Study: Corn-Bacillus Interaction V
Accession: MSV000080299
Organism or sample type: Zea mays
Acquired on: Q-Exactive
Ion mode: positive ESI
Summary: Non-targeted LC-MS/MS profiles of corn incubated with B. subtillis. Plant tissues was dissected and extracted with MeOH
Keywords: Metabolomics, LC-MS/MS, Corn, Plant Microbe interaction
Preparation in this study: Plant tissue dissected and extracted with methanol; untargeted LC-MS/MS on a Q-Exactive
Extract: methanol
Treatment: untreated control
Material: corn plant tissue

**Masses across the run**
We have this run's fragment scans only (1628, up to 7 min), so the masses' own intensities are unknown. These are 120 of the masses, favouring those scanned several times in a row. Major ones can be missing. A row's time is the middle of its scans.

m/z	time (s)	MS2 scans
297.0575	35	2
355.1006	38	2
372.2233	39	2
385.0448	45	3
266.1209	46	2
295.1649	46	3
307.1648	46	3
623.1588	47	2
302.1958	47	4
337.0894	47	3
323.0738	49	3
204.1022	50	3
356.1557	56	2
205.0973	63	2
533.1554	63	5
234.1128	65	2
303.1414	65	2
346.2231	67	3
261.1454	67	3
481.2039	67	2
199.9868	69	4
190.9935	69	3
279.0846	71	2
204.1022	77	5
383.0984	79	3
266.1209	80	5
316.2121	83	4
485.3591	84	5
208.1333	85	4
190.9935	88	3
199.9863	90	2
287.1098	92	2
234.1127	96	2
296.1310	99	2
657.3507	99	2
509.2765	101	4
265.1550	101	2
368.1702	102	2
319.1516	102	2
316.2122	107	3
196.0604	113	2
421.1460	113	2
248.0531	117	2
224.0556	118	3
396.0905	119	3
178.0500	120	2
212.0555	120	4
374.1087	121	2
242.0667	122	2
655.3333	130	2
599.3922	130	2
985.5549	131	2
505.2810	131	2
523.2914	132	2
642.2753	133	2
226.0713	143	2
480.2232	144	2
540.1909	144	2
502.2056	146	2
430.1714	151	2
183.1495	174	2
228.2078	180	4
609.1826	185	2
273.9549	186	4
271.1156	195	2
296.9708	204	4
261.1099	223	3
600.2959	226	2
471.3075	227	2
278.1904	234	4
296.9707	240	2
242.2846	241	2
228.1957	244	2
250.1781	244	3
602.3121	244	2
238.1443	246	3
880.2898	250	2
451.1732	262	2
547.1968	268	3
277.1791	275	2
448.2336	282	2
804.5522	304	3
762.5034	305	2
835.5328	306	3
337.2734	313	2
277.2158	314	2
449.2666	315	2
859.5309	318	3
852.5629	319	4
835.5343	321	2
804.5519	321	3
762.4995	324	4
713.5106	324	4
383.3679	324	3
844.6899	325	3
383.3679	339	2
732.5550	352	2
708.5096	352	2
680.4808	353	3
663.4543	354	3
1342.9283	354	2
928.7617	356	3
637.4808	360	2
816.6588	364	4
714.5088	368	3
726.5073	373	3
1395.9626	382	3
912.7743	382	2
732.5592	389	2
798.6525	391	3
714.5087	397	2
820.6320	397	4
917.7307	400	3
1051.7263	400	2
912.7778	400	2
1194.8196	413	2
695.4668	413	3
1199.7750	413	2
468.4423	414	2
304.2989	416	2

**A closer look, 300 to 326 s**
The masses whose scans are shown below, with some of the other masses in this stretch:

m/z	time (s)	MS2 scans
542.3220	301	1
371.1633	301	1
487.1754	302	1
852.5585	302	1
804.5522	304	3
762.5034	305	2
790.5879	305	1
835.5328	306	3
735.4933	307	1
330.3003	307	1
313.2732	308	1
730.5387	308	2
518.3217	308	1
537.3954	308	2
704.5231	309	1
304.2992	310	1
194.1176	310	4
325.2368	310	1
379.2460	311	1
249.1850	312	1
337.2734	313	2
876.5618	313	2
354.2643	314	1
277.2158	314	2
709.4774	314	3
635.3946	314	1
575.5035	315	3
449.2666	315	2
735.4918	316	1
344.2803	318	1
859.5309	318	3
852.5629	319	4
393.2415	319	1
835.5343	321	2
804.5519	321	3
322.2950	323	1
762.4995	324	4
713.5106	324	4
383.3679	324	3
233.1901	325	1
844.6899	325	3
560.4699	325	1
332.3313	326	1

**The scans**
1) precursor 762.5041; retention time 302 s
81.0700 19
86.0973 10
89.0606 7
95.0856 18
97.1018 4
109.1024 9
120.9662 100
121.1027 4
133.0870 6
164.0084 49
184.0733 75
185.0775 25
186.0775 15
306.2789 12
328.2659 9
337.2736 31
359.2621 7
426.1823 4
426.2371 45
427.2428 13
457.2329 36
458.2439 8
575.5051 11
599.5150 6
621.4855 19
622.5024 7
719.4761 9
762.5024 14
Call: Neutral losses: C2H8NO4P to 621.4855. The ion is C41H74NNaO8P+. Class: Glycerophospholipids. This ion alone may not settle the call.

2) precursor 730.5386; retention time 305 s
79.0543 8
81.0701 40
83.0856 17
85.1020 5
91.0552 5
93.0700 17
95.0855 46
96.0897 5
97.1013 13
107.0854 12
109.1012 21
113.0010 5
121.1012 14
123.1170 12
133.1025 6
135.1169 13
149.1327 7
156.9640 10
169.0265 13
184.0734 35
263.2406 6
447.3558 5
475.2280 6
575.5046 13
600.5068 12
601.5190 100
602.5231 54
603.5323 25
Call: [M+H]+ of C40H76NO8P; a weak lead is PE-NMe(16:1(9Z)/18:1(11Z)), CCCCCCC=CCCCCCCCCCC(=O)OC(COC(=O)CCCCCCCC=CCCCCCC)COP(=O)(O)OCCNC or something close to it. This scan alone may not settle the call.

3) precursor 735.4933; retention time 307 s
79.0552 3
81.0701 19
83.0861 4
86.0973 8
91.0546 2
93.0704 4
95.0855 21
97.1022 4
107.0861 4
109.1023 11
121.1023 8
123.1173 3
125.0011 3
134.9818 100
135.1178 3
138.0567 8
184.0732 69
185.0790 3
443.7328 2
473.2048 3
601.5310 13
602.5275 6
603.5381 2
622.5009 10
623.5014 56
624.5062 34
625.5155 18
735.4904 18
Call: Low-mass fragments fit 95.0855 C7H11+, 86.0973 C5H12N+, 81.0701 C6H9+.

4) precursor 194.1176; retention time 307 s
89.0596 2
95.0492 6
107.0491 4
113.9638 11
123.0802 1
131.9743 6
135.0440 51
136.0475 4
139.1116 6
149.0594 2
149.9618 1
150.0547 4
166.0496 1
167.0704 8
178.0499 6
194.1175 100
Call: Neutral losses: C3H9N to 135.0440. Ion formula probably C11H16NO2+.

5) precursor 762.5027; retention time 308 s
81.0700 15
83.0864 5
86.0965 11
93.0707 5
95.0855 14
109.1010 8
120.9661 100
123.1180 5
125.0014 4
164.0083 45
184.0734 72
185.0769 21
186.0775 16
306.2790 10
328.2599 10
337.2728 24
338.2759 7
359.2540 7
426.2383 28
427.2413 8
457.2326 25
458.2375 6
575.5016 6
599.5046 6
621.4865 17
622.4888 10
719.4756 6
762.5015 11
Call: The ion is C41H74NNaO8P+. This ion alone may not settle the call.

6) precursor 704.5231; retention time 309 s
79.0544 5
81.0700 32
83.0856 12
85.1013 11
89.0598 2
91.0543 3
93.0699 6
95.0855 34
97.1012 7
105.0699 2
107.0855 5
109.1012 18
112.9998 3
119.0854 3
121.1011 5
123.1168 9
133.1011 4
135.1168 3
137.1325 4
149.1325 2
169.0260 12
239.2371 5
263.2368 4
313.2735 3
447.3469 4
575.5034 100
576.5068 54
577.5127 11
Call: Likely formula C38H71O8P ([M+NH4]+, ion C38H75NO8P+).

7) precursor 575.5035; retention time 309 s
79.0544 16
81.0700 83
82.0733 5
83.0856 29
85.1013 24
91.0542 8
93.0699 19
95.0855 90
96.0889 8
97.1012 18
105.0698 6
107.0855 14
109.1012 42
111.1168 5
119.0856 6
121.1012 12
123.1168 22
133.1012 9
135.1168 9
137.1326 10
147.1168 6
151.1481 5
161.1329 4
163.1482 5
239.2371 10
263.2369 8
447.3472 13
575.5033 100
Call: Ion formula probably C37H67O4+.

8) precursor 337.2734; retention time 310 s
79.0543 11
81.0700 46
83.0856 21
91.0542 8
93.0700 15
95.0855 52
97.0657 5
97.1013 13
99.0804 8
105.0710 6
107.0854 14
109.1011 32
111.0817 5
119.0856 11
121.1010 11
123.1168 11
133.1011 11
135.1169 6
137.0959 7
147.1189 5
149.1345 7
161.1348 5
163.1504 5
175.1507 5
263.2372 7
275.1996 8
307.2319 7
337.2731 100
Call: A weak lead: MG 18:2, C21H38O4, [M+H-H2O]+.

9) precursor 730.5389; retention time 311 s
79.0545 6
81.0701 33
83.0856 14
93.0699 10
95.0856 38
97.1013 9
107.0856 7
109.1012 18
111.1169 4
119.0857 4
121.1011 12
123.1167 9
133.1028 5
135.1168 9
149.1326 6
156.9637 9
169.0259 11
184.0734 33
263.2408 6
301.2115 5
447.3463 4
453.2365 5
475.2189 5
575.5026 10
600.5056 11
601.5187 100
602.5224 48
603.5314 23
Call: [M+H]+ of C40H76NO8P; a weak lead is PE-NMe(16:1(9Z)/18:1(11Z)), CCCCCCC=CCCCCCCCCCC(=O)OC(COC(=O)CCCCCCCC=CCCCCCC)COP(=O)(O)OCCNC or something close to it. Class: Glycerophospholipids.

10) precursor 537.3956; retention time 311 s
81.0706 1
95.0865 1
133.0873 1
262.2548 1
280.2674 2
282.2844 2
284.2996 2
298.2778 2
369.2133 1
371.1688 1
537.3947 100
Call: Ion formula probably C35H53O4+. This scan alone may not settle the call.

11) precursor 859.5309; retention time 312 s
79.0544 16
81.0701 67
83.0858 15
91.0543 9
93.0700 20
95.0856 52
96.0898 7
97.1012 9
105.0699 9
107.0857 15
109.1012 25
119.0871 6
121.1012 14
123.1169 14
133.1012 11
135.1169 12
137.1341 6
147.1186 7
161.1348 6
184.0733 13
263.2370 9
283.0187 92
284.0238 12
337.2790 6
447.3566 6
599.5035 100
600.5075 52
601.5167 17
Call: A weak lead: PI 36:4, C45H79O13P, [M+H]+.

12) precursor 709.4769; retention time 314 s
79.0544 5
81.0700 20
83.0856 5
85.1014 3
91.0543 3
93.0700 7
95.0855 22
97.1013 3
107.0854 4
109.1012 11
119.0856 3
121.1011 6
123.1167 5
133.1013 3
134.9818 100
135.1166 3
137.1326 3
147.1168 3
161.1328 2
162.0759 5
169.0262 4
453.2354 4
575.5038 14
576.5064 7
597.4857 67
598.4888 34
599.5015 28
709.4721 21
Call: Likely formula C38H71O8P ([M+Na]+, ion C38H71NaO8P+).

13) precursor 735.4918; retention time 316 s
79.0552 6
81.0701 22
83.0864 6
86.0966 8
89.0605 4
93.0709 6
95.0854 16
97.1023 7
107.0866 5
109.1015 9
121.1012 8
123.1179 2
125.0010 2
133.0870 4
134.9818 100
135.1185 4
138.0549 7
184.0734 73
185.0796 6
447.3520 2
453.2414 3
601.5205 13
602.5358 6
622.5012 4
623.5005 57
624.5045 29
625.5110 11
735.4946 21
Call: Low-mass fragments fit 121.1012 C9H13+, 109.1015 C8H13+, 95.0854 C7H11+, 86.0966 C5H12N+, 81.0701 C6H9+.

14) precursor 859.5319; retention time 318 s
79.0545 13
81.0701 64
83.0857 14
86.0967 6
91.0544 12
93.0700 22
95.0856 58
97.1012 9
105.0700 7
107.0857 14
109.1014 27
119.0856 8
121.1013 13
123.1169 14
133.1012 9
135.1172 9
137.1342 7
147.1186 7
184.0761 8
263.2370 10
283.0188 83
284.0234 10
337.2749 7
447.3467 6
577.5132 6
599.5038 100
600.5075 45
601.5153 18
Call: A weak lead: PI 36:4, C45H79O13P, [M+H]+.

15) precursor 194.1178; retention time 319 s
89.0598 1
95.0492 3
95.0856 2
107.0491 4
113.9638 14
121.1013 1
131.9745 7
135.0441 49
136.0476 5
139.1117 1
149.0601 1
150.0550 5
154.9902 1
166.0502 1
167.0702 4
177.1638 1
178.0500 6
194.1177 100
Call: Neutral losses: C3H9N to 135.0441. Ion formula probably C11H16NO2+.

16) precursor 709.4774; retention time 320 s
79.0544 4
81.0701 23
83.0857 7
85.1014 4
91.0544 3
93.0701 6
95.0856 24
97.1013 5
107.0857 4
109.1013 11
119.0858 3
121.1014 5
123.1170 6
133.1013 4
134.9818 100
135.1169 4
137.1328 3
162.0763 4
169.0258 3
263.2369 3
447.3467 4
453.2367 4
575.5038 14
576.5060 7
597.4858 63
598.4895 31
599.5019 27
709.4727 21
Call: Likely formula C38H71O8P ([M+Na]+, ion C38H71NaO8P+).

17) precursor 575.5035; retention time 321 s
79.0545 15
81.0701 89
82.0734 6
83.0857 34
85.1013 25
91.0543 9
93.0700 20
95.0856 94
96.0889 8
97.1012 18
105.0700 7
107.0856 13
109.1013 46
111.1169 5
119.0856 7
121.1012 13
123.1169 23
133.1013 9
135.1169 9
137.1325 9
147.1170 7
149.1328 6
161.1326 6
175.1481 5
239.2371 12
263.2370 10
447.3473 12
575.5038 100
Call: Ion formula probably C37H67O4+.

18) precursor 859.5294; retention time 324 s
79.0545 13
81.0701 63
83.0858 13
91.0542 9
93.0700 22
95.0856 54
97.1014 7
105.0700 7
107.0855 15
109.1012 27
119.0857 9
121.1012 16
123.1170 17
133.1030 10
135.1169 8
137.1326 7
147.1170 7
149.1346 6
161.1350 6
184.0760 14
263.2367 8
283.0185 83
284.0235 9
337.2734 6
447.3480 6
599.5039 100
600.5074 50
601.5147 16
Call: A weak lead: PI 36:4, C45H79O13P, [M+H]+.

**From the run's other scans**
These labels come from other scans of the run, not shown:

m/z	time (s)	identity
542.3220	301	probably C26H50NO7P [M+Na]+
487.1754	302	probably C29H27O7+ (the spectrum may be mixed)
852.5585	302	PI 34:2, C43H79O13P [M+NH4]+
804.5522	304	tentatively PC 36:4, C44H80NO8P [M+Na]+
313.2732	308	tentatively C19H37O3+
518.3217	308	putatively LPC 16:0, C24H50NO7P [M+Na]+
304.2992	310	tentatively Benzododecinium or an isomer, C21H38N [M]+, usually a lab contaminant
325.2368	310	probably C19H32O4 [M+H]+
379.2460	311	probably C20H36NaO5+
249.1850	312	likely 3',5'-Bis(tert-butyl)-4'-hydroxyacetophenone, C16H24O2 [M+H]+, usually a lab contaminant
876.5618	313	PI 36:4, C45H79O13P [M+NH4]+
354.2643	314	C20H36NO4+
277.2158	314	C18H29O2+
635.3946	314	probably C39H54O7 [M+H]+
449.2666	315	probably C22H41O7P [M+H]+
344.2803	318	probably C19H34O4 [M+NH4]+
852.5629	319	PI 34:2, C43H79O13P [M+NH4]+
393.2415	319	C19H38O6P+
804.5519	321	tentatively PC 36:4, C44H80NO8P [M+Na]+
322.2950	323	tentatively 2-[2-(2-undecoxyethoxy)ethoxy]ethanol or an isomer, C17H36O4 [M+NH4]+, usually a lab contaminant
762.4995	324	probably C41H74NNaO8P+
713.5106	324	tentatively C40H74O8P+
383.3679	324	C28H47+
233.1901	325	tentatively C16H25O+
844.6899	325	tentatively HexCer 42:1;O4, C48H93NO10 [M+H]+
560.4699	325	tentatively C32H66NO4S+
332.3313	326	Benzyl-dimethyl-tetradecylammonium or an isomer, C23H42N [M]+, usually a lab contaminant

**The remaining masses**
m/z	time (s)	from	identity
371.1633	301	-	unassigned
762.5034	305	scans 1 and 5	probably C41H74NNaO8P+
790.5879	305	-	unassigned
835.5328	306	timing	probably [M+H]+ of the molecule that gives 852.5585 (PI 34:2)
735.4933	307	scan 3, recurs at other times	unassigned (perhaps background, or a peak's tail)
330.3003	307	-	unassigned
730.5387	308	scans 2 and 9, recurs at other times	tentatively PE-NMe(16:1(9Z)/18:1(11Z)) or an isomer, C40H76NO8P [M+H]+ (perhaps background, or a peak's tail)
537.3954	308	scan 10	tentatively C35H53O4+
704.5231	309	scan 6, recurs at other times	probably C38H71O8P [M+NH4]+ (perhaps background, or a peak's tail)
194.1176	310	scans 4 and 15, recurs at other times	tentatively C11H16NO2+ (perhaps background, or a peak's tail)
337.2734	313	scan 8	tentatively MG 18:2, C21H38O4 [M+H-H2O]+
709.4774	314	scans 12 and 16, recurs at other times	probably C38H71O8P [M+Na]+ (perhaps background, or a peak's tail)
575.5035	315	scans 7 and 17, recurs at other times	tentatively C37H67O4+ (perhaps background, or a peak's tail)
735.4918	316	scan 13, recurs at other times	unassigned (perhaps background, or a peak's tail)
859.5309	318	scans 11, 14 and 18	tentatively PI 36:4, C45H79O13P [M+H]+
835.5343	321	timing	probably [M+H]+ of the molecule that gives 852.5629 (PI 34:2)

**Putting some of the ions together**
- At 302 s, 2 masses probably come from one molecule, PI 34:2 (C43H79O13P): 852.5585 [M+NH4]+ and 835.5328 [M+H]+.
- At 319 s, 2 masses probably come from one molecule, PI 34:2 (C43H79O13P): 852.5629 [M+NH4]+ and 835.5343 [M+H]+.